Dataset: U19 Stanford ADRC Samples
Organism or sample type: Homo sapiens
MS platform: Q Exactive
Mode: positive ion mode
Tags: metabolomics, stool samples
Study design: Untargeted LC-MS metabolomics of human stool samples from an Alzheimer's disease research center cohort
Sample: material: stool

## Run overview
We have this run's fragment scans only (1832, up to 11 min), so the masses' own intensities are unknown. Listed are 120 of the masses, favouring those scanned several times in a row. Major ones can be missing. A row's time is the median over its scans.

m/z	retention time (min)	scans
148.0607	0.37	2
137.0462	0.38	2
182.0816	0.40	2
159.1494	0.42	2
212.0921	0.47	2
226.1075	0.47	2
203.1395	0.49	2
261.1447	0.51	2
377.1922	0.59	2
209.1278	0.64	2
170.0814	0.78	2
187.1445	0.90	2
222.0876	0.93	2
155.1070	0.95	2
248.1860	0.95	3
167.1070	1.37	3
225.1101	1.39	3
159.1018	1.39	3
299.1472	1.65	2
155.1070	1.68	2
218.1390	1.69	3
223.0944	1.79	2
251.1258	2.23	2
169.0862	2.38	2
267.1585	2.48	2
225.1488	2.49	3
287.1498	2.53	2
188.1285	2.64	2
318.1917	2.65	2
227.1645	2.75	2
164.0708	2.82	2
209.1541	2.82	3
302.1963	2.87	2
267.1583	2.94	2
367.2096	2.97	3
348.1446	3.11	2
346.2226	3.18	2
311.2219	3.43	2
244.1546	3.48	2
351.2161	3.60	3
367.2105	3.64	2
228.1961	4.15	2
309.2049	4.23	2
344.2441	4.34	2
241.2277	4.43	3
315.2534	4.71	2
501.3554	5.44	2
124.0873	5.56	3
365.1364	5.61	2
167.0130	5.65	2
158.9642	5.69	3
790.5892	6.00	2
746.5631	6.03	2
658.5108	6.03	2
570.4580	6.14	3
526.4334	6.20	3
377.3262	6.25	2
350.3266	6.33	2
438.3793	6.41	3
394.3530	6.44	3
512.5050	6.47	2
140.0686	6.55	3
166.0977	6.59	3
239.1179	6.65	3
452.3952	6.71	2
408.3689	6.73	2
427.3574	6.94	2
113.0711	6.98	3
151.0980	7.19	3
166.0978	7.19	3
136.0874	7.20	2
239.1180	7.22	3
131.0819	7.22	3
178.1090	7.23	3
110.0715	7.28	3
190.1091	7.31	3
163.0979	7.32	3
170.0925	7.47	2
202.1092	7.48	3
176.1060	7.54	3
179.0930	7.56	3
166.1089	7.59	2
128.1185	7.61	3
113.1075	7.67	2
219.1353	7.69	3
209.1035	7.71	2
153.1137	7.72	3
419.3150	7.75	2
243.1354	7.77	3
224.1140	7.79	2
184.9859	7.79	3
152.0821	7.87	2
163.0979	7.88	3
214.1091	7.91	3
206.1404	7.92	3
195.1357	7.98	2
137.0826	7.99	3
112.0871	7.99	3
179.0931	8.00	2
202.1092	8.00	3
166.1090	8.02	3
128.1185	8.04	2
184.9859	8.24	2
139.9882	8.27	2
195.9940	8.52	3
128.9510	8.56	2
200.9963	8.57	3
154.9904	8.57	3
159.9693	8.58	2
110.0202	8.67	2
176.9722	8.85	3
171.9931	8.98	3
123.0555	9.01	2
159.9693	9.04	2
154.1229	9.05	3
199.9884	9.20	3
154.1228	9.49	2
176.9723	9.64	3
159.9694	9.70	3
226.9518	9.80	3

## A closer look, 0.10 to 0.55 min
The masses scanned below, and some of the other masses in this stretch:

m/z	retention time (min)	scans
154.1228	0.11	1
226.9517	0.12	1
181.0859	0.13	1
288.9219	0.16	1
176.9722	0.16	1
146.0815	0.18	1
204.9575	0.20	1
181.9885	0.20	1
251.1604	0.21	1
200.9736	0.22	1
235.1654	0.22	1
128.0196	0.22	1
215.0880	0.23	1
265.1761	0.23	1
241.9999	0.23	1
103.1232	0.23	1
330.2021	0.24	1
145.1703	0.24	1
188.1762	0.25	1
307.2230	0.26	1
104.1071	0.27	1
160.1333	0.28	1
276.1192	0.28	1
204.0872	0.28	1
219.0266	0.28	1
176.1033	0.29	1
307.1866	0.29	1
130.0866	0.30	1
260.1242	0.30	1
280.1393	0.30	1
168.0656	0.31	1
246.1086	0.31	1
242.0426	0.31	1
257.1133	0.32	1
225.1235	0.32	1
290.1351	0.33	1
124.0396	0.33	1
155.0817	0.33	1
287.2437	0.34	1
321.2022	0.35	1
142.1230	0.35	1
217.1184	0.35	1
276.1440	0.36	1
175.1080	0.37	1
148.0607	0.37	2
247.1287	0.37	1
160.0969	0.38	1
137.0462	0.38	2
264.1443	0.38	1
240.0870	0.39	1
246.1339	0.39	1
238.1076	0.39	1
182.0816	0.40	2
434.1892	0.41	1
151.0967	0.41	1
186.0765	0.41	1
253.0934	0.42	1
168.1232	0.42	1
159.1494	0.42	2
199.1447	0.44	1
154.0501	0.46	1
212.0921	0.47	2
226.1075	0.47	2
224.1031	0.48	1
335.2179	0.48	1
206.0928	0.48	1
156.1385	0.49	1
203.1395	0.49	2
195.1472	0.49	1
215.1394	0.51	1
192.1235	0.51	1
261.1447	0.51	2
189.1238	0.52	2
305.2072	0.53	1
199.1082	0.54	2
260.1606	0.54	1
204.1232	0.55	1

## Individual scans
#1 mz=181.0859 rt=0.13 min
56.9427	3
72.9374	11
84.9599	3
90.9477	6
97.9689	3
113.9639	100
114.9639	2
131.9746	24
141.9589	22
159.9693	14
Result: Best ion formula, uncertain: C10H13O3+. Some main peaks are unassigned, so the spectrum may be mixed.

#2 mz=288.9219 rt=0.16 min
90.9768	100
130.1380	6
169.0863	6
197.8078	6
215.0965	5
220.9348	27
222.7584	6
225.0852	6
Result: Likely inorganic or metal-containing ion.

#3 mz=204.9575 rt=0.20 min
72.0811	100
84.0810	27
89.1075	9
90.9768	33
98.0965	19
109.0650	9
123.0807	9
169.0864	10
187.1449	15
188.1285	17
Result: No annotation.

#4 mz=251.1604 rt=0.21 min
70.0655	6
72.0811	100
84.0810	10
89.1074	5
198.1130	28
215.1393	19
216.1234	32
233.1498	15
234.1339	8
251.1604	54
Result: C10H23N2O5+; most likely C10H22N2O5 as [M+H]+. No structure assigned. Class: Organooxygen compounds.
Peaks:
  m/z 70.0655 C4H8N+ loss of C6H15NO5
  m/z 72.0811 C4H10N+ loss of C6H13NO5
  m/z 84.0810 C5H10N+ loss of C5H13NO5
  m/z 89.1074 C4H13N2+ loss of C6H10O5
  m/z 198.1130 C10H16NO3+ loss of 2 H2O + NH3
  m/z 215.1393 C10H19N2O3+ loss of 2 H2O
  m/z 216.1234 C10H18NO4+ loss of H2O + NH3
  m/z 233.1498 C10H21N2O4+ loss of H2O
  m/z 234.1339 C10H20NO5+ loss of NH3
  m/z 251.1604 precursor
Chance of each structure for C10H22N2O5 [M+H]+:
  NCCCCNCC(=O)C(O)C(O)C(O)CO (in silico), p=0.05
  NCCCCNC1C(O)OC(CO)C(O)C1O (in silico), p=0.04
  NCCCCNCC1(O)OC(CO)C(O)C1O (in silico), p=0.04
  NCCCCNC(C=O)C(O)C(O)C(O)CO (in silico), p=0.03
  something else, p=0.84

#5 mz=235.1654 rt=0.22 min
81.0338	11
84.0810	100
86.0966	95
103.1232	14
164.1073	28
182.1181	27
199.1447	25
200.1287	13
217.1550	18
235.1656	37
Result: C10H23N2O4+; most likely C10H22N2O4 as [M+H]+. No structure assigned. Class: Organooxygen compounds.
Peaks:
  m/z 81.0338 C5H5O+
  m/z 84.0810 C5H10N+ loss of C5H13NO4
  m/z 86.0966 C5H12N+ loss of C5H11NO4
  m/z 103.1232 C5H15N2+ loss of C5H8O4
  m/z 164.1073 C10H14NO+
  m/z 182.1181 C10H16NO2+ loss of 2 H2O + NH3
  m/z 199.1447 C10H19N2O2+ loss of 2 H2O
  m/z 200.1287 C10H18NO3+ loss of H2O + NH3
  m/z 217.1550 C10H21N2O3+ loss of H2O
  m/z 235.1656 precursor
Chance of each structure for C10H22N2O4 [M+H]+:
  1-(5-aminopentylamino)-3,4,5-trihydroxypentan-2-one, NCCCCCNCC(=O)C(O)C(O)CO, p=0.39
  NCCCCCNCC1OC(O)C(O)C1O (in silico), p=0.03
  something else, p=0.58

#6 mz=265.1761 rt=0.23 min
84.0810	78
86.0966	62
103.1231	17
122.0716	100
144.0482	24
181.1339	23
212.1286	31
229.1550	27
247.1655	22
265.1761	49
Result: C11H25N2O5+; most likely C11H24N2O5 as [M+H]+. No structure assigned.
Peaks:
  m/z 84.0810 C5H10N+ loss of C6H15NO5
  m/z 86.0966 C5H12N+ loss of C6H13NO5
  m/z 103.1231 C5H15N2+ loss of C6H10O5
  m/z 181.1339 C10H17N2O+
  m/z 212.1286 C11H18NO3+ loss of 2 H2O + NH3
  m/z 229.1550 C11H21N2O3+ loss of 2 H2O
  m/z 247.1655 C11H23N2O4+ loss of H2O
  m/z 265.1761 precursor
Chance of each structure for C11H24N2O5 [M+H]+:
  NCCCCCNCC(=O)C(O)C(O)C(O)CO (in silico), p=0.17
  something else, p=0.83

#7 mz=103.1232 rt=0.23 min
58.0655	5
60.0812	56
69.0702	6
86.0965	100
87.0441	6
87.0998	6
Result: The ion is C5H15N2+. Class: Organonitrogen compounds. Possibly formed in the source.
Peaks:
  m/z 58.0655 C3H8N+ loss of C2H7N
  m/z 60.0812 C3H10N+ loss of C2H5N
  m/z 86.0965 C5H12N+ loss of NH3

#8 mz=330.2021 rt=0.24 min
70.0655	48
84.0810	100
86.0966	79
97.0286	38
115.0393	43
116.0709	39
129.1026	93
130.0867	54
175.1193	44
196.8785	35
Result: Low-mass fragments fit 130.0867 C6H12NO2+, 129.1026 C6H13N2O+, 116.0709 C5H10NO2+, 115.0393 C5H7O3+, 97.0286 C5H5O2+, 86.0966 C5H12N+, 84.0810 C5H10N+, 70.0655 C4H8N+. Commonly read as 86.0966 (leucine or isoleucine immonium), 84.0810 (lysine or pipecolate immonium), 70.0655 (proline immonium), though other structures fit. Formula candidates: C15H28N3O5+, score 0.46.

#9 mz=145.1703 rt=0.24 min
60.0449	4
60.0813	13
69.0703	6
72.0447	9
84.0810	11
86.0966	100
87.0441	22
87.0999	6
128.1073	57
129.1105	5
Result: The ion is C8H21N2+. Class: Organonitrogen compounds. A better scan would help confirm this.
Peaks:
  m/z 60.0813 C3H10N+ loss of C5H11N
  m/z 69.0703 C5H9+
  m/z 86.0966 C5H12N+ loss of C3H9N
Chance of each structure for C8H21N2 [M]+:
  C[N+](C)(C)CCCCCN, p=0.47
  something else, p=0.53

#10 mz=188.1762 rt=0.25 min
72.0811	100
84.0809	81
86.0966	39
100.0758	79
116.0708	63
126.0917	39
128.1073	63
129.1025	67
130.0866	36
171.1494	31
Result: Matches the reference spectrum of N1-Acetylspermidine. Formula C9H21N3O, ion [M+H]+, structure CC(=O)NCCCNCCCCN.
Peaks:
  m/z 72.0811 C4H10N+ from *CCCCN
  m/z 84.0809 C5H10N+ loss of C4H12N2O
  m/z 86.0966 C5H12N+ loss of C4H10N2O
  m/z 100.0758 C5H10NO+ from *CCCNC(C)=O
  m/z 129.1025 C6H13N2O+ from *CNCCCNC(C)=O
  m/z 171.1494 C9H19N2O+ loss of NH3

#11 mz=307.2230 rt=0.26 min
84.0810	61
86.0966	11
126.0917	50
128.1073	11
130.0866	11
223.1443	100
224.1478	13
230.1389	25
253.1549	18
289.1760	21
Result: Best ion formula, uncertain: C14H31N2O5+.
Peaks:
  m/z 84.0810 C5H10N+
  m/z 86.0966 C5H12N+
  m/z 126.0917 C7H12NO+
  m/z 128.1073 C7H14NO+ loss of C7H17NO4
  m/z 130.0866 C6H12NO2+ loss of C8H19NO3
  m/z 223.1443 C12H19N2O2+
  m/z 230.1389 C11H20NO4+

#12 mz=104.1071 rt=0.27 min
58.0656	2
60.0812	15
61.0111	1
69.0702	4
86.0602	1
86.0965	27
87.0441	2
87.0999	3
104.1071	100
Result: The ion is C5H14NO+.
Peaks:
  m/z 58.0656 C3H8N+ loss of C2H6O
  m/z 60.0812 C3H10N+ loss of C2H4O
  m/z 69.0702 C5H9+ loss of H2O + NH3
  m/z 86.0965 C5H12N+ loss of H2O
  m/z 104.1071 precursor

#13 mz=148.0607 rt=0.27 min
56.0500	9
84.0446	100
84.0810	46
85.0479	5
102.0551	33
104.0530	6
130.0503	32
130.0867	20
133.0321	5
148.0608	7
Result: Tentative: glutamic acid (C5H9NO4, [M+H]+), NC(CCC(=O)O)C(=O)O, or a close isomer. Belongs to Carboxylic acids and derivatives.
Peaks:
  m/z 56.0500 C3H6N+ loss of C2H4O4
  m/z 84.0446 C4H6NO+ loss of CH2O2 + H2O
  m/z 102.0551 C4H8NO2+ loss of CH2O2
  m/z 130.0503 C5H8NO3+ loss of H2O
  m/z 148.0608 precursor

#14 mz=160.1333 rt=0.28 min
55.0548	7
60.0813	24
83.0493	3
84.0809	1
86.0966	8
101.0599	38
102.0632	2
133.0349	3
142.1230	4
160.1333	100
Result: The ion is C8H18NO2+.
Peaks:
  m/z 55.0548 C4H7+ loss of C4H11NO2
  m/z 60.0813 C3H10N+ loss of C5H8O2
  m/z 83.0493 C5H7O+
  m/z 86.0966 C5H12N+ loss of C3H6O2
  m/z 101.0599 C5H9O2+ loss of C3H9N
  m/z 142.1230 C8H16NO+ loss of H2O
  m/z 160.1333 precursor

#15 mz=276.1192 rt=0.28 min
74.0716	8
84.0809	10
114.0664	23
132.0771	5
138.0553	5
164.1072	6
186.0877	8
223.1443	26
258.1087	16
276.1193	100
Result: The ion is C10H18N3O6+.
Peaks:
  m/z 84.0809 C5H10N+ loss of C5H8N2O6
  m/z 114.0664 C4H8N3O+ loss of C6H10O5
  m/z 132.0771 C4H10N3O2+ loss of C6H8O4
  m/z 138.0553 C7H8NO2+ loss of C3H10N2O4
  m/z 186.0877 C7H12N3O3+ loss of C3H6O3
  m/z 258.1087 C10H16N3O5+ loss of H2O
  m/z 276.1193 precursor

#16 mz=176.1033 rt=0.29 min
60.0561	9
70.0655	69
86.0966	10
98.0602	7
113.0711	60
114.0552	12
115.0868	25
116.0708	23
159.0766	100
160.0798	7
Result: C6H13N3O3, [M+H]+: Citrulline or an isomer (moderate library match). NC(=O)NCCCC(N)C(=O)O. (Carboxylic acids and derivatives).
Peaks:
  m/z 70.0655 C4H8N+ loss of C2H6N2O3
  m/z 113.0711 C5H9N2O+ loss of CH5NO2
  m/z 114.0552 C5H8NO2+ loss of CH6N2O
  m/z 115.0868 C5H11N2O+ loss of CH3NO2
  m/z 116.0708 C5H10NO2+ loss of CH4N2O
  m/z 159.0766 C6H11N2O3+ loss of NH3

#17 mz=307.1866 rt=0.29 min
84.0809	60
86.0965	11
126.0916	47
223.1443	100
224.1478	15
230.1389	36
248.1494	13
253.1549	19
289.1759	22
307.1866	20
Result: C13H27N2O6+; most likely C13H26N2O6 as [M+H]+. No structure assigned.
Peaks:
  m/z 84.0809 C5H10N+
  m/z 86.0965 C5H12N+
  m/z 126.0916 C7H12NO+ loss of C6H15NO5
  m/z 223.1443 C12H19N2O2+
  m/z 230.1389 C11H20NO4+ loss of C2H7NO2
  m/z 248.1494 C11H22NO5+ loss of C2H5NO
  m/z 253.1549 C13H21N2O3+ loss of 3 H2O
  m/z 289.1759 C13H25N2O5+ loss of H2O
  m/z 307.1866 precursor
Chance of each structure for C13H26N2O6 [M+H]+:
  CC(=O)NCCCCCNCC(=O)C(O)C(O)C(O)CO (in silico), p=0.18
  CC(=O)NCCCCCNCC1(O)OC(CO)C(O)C1O (in silico), p=0.03
  something else, p=0.79

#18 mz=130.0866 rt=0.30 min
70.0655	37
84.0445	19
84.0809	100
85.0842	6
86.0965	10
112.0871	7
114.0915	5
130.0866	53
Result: C6H12NO2+; most likely C6H11NO2 as [M+H]+. No structure assigned. Class: Carboxylic acids and derivatives.
Peaks:
  m/z 70.0655 C4H8N+ loss of C2H4O2
  m/z 84.0445 C4H6NO+ loss of C2H6O
  m/z 84.0809 C5H10N+ loss of CH2O2
  m/z 86.0965 C5H12N+ loss of CO2
  m/z 130.0866 precursor
Chance of each structure for C6H11NO2 [M+H]+:
  Pipecolic acid, O=C(O)C1CCCCN1, p=0.19
  N-Methyl-L-proline, CN1CCCC1C(=O)O, p=0.05
  cycloleucine, NC1(C(=O)O)CCCC1, p=0.03
  something else, p=0.73

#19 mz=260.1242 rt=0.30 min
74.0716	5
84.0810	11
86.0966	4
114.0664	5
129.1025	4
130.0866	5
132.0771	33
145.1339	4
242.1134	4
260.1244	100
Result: C10H18N3O5+; most likely C10H17N3O5 as [M+H]+. No structure assigned.
Peaks:
  m/z 84.0810 C5H10N+ loss of C5H8N2O5
  m/z 86.0966 C5H12N+ loss of C5H6N2O5
  m/z 114.0664 C4H8N3O+ loss of C6H10O4
  m/z 129.1025 C6H13N2O+ loss of C4H5NO4
  m/z 130.0866 C6H12NO2+ loss of C4H6N2O3
  m/z 132.0771 C4H10N3O2+ loss of C6H8O3
  m/z 145.1339 C7H17N2O+ loss of C3HNO4
  m/z 242.1134 C10H16N3O4+ loss of H2O
  m/z 260.1244 precursor
Chance of each structure for C10H17N3O5 [M+H]+:
  CN(CC(=O)OC(=O)CCCCC(=O)O)C(=N)N, p=0.19
  something else, p=0.81

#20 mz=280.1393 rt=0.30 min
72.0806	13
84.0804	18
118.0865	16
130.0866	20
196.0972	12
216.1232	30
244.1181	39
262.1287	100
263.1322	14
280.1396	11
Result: C11H22NO7+; most likely C11H21NO7 as [M+H]+. No structure assigned. Class: Carboxylic acids and derivatives.
Peaks:
  m/z 72.0806 C4H10N+
  m/z 84.0804 C5H10N+ loss of C6H12O7
  m/z 118.0865 C5H12NO2+ loss of C6H10O5
  m/z 130.0866 C6H12NO2+ loss of C5H10O5
  m/z 196.0972 C10H14NO3+
  m/z 216.1232 C10H18NO4+ loss of CH2O2 + H2O
  m/z 244.1181 C11H18NO5+ loss of 2 H2O
  m/z 262.1287 C11H20NO6+ loss of H2O
  m/z 280.1396 precursor
Chance of each structure for C11H21NO7 [M+H]+:
  N-(1-Deoxy-1-fructosyl)valine, CC(C)C(NCC1(O)OC(CO)C(O)C1O)C(=O)O, p=0.16
  CC(C)C(NCC(=O)C(O)C(O)C(O)CO)C(=O)O, p=0.08
  N-(1-deoxy-fructopyranos-1-yl)-valine betaine, CC(C)C(NCC1(O)OCC(O)C(O)C1O)C(=O)O, p=0.07
  something else, p=0.69

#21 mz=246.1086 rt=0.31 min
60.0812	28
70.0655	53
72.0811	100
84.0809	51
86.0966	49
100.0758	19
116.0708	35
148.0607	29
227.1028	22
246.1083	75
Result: The ion is C9H16N3O5+.
Peaks:
  m/z 60.0812 C3H10N+ loss of C6H6N2O5
  m/z 70.0655 C4H8N+ loss of C5H8N2O5
  m/z 72.0811 C4H10N+ loss of C5H6N2O5
  m/z 84.0809 C5H10N+ loss of C4H6N2O5
  m/z 86.0966 C5H12N+ loss of C4H4N2O5
  m/z 100.0758 C5H10NO+ loss of C4H6N2O4
  m/z 116.0708 C5H10NO2+ loss of C4H6N2O3
  m/z 148.0607 C5H10NO4+ loss of C4H6N2O
  m/z 246.1083 precursor

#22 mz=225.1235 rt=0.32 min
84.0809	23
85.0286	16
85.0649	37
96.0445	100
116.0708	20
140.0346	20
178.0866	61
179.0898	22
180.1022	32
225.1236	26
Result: The ion is C11H17N2O3+. Class: Carboxylic acids and derivatives.
Peaks:
  m/z 84.0809 C5H10N+ loss of C6H7NO3
  m/z 85.0286 C4H5O2+ loss of C7H12N2O
  m/z 85.0649 C5H9O+ loss of C6H8N2O2
  m/z 96.0445 C5H6NO+ loss of C6H11NO2
  m/z 116.0708 C5H10NO2+ loss of C6H7NO
  m/z 140.0346 C6H6NO3+ loss of C5H11N
  m/z 178.0866 C10H12NO2+ loss of CH5NO
  m/z 180.1022 C10H14NO2+ loss of CH3NO
  m/z 225.1236 precursor

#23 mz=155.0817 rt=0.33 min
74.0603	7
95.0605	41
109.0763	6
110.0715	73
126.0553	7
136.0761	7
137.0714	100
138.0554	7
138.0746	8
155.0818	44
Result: C7H11N2O2+; most likely C7H10N2O2 as [M+H]+. No structure assigned.
Peaks:
  m/z 74.0603 C3H8NO+ loss of C4H3NO
  m/z 95.0605 C5H7N2+ loss of C2H4O2
  m/z 109.0763 C6H9N2+ loss of CH2O2
  m/z 126.0553 C6H8NO2+ loss of CH3N
  m/z 137.0714 C7H9N2O+ loss of H2O
  m/z 138.0554 C7H8NO2+ loss of NH3
  m/z 155.0818 precursor
Chance of each structure for C7H10N2O2 [M+H]+:
  3-(1-methylimidazol-4-yl)propanoic acid, Cn1cnc(CCC(=O)O)c1, p=0.13
  something else, p=0.87

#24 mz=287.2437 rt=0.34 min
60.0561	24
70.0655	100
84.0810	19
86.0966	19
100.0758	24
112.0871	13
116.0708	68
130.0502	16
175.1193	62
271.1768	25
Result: Tentatively N1,N12-Diacetylspermine, CC(=O)NCCCNCCCCNCCCNC(C)=O (C14H30N4O2, [M+H]+). A better scan would help confirm this.
Peaks:
  m/z 70.0655 C4H8N+
  m/z 84.0810 C5H10N+
  m/z 86.0966 C5H12N+
  m/z 100.0758 C5H10NO+ loss of C9H21N3O
  m/z 112.0871 C5H10N3+ loss of C9H21NO2
  m/z 116.0708 C5H10NO2+ loss of C9H21N3
  m/z 175.1193 C6H15N4O2+ loss of C8H16
Chance of each structure for C14H30N4O2 [M+H]+:
  N1,N12-Diacetylspermine, CC(=O)NCCCNCCCCNCCCNC(C)=O, p=0.53
  something else, p=0.47

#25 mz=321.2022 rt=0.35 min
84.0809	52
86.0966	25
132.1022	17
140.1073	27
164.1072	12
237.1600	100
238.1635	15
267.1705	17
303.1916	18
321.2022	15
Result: C14H29N2O6+; most likely C14H28N2O6 as [M+H]+. No structure assigned.
Peaks:
  m/z 84.0809 C5H10N+
  m/z 86.0966 C5H12N+
  m/z 132.1022 C6H14NO2+ loss of C8H15NO4
  m/z 140.1073 C8H14NO+ loss of C6H15NO5
  m/z 164.1072 C10H14NO+
  m/z 237.1600 C13H21N2O2+
  m/z 267.1705 C14H23N2O3+ loss of 3 H2O
  m/z 303.1916 C14H27N2O5+ loss of H2O
  m/z 321.2022 precursor
Chance of each structure for C14H28N2O6 [M+H]+:
  CCC(=O)NCCCCCNCC(=O)C(O)C(O)C(O)CO (in silico), p=0.20
  something else, p=0.80

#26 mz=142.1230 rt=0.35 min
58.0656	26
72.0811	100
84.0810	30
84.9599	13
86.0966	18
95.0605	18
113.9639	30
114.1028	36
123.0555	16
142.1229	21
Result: C8H16NO+; most likely C8H15NO as [M+H]+. No structure assigned.
Peaks:
  m/z 58.0656 C3H8N+ loss of C5H8O
  m/z 72.0811 C4H10N+ loss of C4H6O
  m/z 84.0810 C5H10N+ loss of C3H6O
  m/z 86.0966 C5H12N+ loss of C3H4O
  m/z 142.1229 precursor

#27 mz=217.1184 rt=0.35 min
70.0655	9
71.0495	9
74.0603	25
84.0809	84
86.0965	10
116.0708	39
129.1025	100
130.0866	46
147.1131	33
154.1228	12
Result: C9H17N2O4+; most likely C9H16N2O4 as [M+H]+. No structure assigned. Class: Carboxylic acids and derivatives.
Peaks:
  m/z 70.0655 C4H8N+ loss of C5H9NO4
  m/z 71.0495 C4H7O+ loss of C5H10N2O3
  m/z 74.0603 C3H8NO+ loss of C6H9NO3
  m/z 84.0809 C5H10N+ loss of C4H7NO4
  m/z 86.0965 C5H12N+ loss of C4H5NO4
  m/z 116.0708 C5H10NO2+ loss of C4H7NO2
  m/z 129.1025 C6H13N2O+ loss of C3H4O3
  m/z 130.0866 C6H12NO2+ loss of C3H5NO2
  m/z 147.1131 C6H15N2O2+ loss of C3H2O2

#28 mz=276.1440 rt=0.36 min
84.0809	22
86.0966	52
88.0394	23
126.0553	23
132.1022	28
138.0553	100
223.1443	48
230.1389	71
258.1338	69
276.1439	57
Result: The ion is C12H22NO6+.
Peaks:
  m/z 84.0809 C5H10N+ loss of C7H12O6
  m/z 86.0966 C5H12N+ loss of C7H10O6
  m/z 88.0394 C3H6NO2+ loss of C9H16O4
  m/z 126.0553 C6H8NO2+ loss of C6H14O4
  m/z 132.1022 C6H14NO2+ loss of C6H8O4
  m/z 138.0553 C7H8NO2+
  m/z 230.1389 C11H20NO4+ loss of CH2O2
  m/z 258.1338 C12H20NO5+ loss of H2O
  m/z 276.1439 precursor
Chance of each structure for C12H23NO7 [M+H-H2O]+:
  CC(C)CC(NC(C=O)C(O)C(O)C(O)CO)C(=O)O, p=0.24
  CC(C)CC(NCC(=O)C(O)C(O)C(O)CO)C(=O)O, p=0.06
  something else, p=0.70

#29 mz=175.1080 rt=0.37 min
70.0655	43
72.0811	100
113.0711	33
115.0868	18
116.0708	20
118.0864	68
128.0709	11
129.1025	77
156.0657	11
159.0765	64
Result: Level 3: C7H14N2O3 | [M+H]+ | Gly-Val or isomer | CC(C)C(NC(=O)CN)C(=O)O.
Peaks:
  m/z 70.0655 C4H8N+ loss of C3H7NO3
  m/z 72.0811 C4H10N+ loss of C3H5NO3
  m/z 113.0711 C5H9N2O+ loss of C2H6O2
  m/z 115.0868 C5H11N2O+ loss of C2H4O2
  m/z 116.0708 C5H10NO2+ loss of C2H5NO
  m/z 118.0864 C5H12NO2+ loss of C2H3NO
  m/z 128.0709 C6H10NO2+ loss of CH5NO
  m/z 129.1025 C6H13N2O+ loss of CH2O2
  m/z 159.0765 C6H11N2O3+ loss of CH4

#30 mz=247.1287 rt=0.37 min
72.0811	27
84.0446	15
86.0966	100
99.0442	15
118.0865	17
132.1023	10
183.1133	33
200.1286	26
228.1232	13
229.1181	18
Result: C10H19N2O5+; most likely C10H18N2O5 as [M+H]+. No structure assigned. Class: Carboxylic acids and derivatives.
Peaks:
  m/z 72.0811 C4H10N+ loss of C6H9NO5
  m/z 84.0446 C4H6NO+ loss of C6H13NO4
  m/z 86.0966 C5H12N+ loss of C5H7NO5
  m/z 99.0442 C5H7O2+ loss of C5H12N2O3
  m/z 118.0865 C5H12NO2+ loss of C5H7NO3
  m/z 132.1023 C6H14NO2+ loss of C4H5NO3
  m/z 183.1133 C9H15N2O2+ loss of CH2O2 + H2O
  m/z 229.1181 C10H17N2O4+ loss of H2O
Chance of each structure for C10H18N2O5 [M+H]+:
  H-glu-val-oh, CC(C)C(NC(=O)C(N)CCC(=O)O)C(=O)O, p=0.49
  gamma-glutamylvaline, CC(C)C(NC(=O)CCC(N)C(=O)O)C(=O)O, p=0.09
  something else, p=0.42

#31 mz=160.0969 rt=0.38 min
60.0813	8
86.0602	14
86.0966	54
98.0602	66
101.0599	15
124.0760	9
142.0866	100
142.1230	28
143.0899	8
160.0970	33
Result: C7H14NO3+; most likely C7H13NO3 as [M+H]+. No structure assigned. Class: Pyrrolidines.
Peaks:
  m/z 60.0813 C3H10N+ loss of C4H4O3
  m/z 86.0602 C4H8NO+ loss of C3H6O2
  m/z 86.0966 C5H12N+ loss of C2H2O3
  m/z 98.0602 C5H8NO+ loss of C2H6O2
  m/z 101.0599 C5H9O2+ loss of C2H5NO
  m/z 124.0760 C7H10NO+ loss of 2 H2O
  m/z 142.0866 C7H12NO2+ loss of H2O
  m/z 160.0970 precursor
Chance of each structure for C7H13NO3 [M+H]+:
  1-(2,3-dihydroxypropyl)pyrrolidin-2-one, O=C1CCCN1CC(O)CO (in silico), p=0.19
  something else, p=0.81

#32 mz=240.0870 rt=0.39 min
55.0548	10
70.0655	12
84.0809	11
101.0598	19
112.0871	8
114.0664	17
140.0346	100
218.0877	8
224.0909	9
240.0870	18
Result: C11H14NO5+; most likely C11H13NO5 as [M+H]+. No structure assigned. Class: Pyridines and derivatives.
Peaks:
  m/z 55.0548 C4H7+ loss of C7H7NO5
  m/z 70.0655 C4H8N+ loss of C7H6O5
  m/z 84.0809 C5H10N+ loss of C6H4O5
  m/z 101.0598 C5H9O2+ loss of C6H5NO3
  m/z 140.0346 C6H6NO3+ loss of C5H8O2
  m/z 240.0870 precursor

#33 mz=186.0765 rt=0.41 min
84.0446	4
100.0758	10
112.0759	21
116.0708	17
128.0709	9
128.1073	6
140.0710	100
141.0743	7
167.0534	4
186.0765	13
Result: The ion is C8H12NO4+.
Peaks:
  m/z 100.0758 C5H10NO+ loss of C3H2O3
  m/z 112.0759 C6H10NO+ loss of C2H2O3
  m/z 116.0708 C5H10NO2+ loss of C3H2O2
  m/z 128.0709 C6H10NO2+ loss of C2H2O2
  m/z 140.0710 C7H10NO2+ loss of CH2O2
  m/z 186.0765 precursor

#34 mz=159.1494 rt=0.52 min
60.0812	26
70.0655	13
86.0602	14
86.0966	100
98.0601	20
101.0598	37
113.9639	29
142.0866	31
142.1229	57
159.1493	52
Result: [M+H]+ of C8H18N2O, probably C3:0 Cadaverine, CCC(=O)NCCCCCN. Class: Carboxylic acids and derivatives.
Peaks:
  m/z 60.0812 C3H10N+ loss of C5H9NO
  m/z 70.0655 C4H8N+ loss of C4H11NO
  m/z 86.0602 C4H8NO+ from *CNC(=O)CC
  m/z 86.0966 C5H12N+ from *CCCCCN
  m/z 142.1229 C8H16NO+ loss of NH3
  m/z 159.1493 precursor
Chance of each structure for C8H18N2O [M+H]+:
  C3:0 Cadaverine, CCC(=O)NCCCCCN, p=0.86
  something else, p=0.14

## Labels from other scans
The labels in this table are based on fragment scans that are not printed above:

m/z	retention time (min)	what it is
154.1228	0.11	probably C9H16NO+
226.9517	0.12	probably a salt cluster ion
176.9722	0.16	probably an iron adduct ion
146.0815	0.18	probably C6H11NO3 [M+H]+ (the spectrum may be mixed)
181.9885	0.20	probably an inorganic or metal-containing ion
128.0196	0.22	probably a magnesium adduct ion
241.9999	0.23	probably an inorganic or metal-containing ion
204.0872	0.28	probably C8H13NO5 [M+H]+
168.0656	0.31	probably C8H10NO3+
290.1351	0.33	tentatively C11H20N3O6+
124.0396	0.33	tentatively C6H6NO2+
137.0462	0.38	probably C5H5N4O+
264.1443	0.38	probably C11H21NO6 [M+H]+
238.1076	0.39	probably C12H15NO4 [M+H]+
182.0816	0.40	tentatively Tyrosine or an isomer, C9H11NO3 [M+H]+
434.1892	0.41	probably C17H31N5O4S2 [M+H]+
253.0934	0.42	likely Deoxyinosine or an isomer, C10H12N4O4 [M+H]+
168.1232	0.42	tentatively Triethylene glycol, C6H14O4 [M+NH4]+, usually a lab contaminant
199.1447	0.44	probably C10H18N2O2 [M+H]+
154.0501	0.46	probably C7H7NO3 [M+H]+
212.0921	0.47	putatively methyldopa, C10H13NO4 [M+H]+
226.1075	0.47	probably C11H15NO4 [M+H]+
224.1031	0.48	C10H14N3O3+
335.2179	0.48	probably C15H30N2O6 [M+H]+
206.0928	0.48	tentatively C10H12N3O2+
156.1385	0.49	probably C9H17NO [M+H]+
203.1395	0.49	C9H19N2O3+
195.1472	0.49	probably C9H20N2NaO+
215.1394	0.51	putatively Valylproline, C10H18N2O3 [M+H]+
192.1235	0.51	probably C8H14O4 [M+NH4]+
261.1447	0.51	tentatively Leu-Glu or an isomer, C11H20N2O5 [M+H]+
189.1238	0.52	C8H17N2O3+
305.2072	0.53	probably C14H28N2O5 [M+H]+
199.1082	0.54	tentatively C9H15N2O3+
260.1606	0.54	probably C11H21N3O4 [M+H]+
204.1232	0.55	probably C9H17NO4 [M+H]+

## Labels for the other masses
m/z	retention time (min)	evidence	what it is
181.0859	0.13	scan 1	tentatively C10H13O3+ (the spectrum may be mixed)
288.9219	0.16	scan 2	probably an inorganic or metal-containing ion
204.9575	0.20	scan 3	unknown
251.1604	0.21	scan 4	probably C10H22N2O5 [M+H]+
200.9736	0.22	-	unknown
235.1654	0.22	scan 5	probably C10H22N2O4 [M+H]+
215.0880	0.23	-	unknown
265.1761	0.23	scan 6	probably C11H24N2O5 [M+H]+
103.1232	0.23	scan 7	C5H15N2+
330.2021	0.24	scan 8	unknown
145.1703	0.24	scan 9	probably C8H21N2+
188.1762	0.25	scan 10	putatively N1-Acetylspermidine, C9H21N3O [M+H]+
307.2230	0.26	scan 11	tentatively C14H31N2O5+
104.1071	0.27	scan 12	C5H14NO+
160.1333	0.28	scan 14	C8H18NO2+
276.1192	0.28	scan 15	C10H18N3O6+
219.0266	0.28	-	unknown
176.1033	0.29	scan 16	tentatively Citrulline or an isomer, C6H13N3O3 [M+H]+
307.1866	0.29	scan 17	probably C13H26N2O6 [M+H]+
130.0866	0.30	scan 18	probably C6H11NO2 [M+H]+
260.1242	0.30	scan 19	probably C10H17N3O5 [M+H]+
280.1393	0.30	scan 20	probably C11H21NO7 [M+H]+
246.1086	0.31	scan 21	C9H16N3O5+
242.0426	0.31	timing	probably [M+K]+ of the molecule that gives 204.0872 (C8H13NO5)
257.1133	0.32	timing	probably [M+NH4]+ of the molecule that gives 240.0870 (C11H13NO5)
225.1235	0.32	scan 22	C11H17N2O3+
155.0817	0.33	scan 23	probably C7H10N2O2 [M+H]+
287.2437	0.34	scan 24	tentatively N1,N12-Diacetylspermine, C14H30N4O2 [M+H]+
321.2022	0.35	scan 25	probably C14H28N2O6 [M+H]+
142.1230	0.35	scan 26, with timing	probably [M+H-NH3]+ of the molecule that gives 159.1494 (likely C3:0 Cadaverine)
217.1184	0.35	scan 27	probably C9H16N2O4 [M+H]+
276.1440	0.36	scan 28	C12H22NO6+
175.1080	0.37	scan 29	tentatively Gly-Val or an isomer, C7H14N2O3 [M+H]+
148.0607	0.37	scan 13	tentatively glutamic acid or an isomer, C5H9NO4 [M+H]+
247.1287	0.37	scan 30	probably C10H18N2O5 [M+H]+
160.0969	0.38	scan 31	probably C7H13NO3 [M+H]+
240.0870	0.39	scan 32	probably C11H13NO5 [M+H]+
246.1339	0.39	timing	probably [M+H-H2O]+ of the molecule that gives 264.1443 (C11H21NO6)
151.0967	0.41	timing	probably [M+H]+ of the molecule that gives 168.1232 (tentatively Triethylene glycol), usually a lab contaminant
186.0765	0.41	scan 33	C8H12NO4+
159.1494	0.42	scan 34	likely C3:0 Cadaverine, C8H18N2O [M+H]+

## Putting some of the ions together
- At 0.28 min, 2 masses probably come from one molecule, C8H13NO5: 204.0872 [M+H]+ and 242.0426 [M+K]+.
- At 0.38 min, 2 masses probably come from one molecule, C11H21NO6: 264.1443 [M+H]+ and 246.1339 [M+H-H2O]+.
- At 0.39 min, 2 masses probably come from one molecule, C11H13NO5: 240.0870 [M+H]+ and 257.1133 [M+NH4]+.
- At 0.42 min, 2 masses probably come from one molecule, tentatively Triethylene glycol (C6H14O4), usually a lab contaminant: 168.1232 [M+NH4]+ and 151.0967 [M+H]+.
- At 0.42 min, 2 masses probably come from one molecule, likely C3:0 Cadaverine (C8H18N2O): 159.1494 [M+H]+ and 142.1230 [M+H-NH3]+.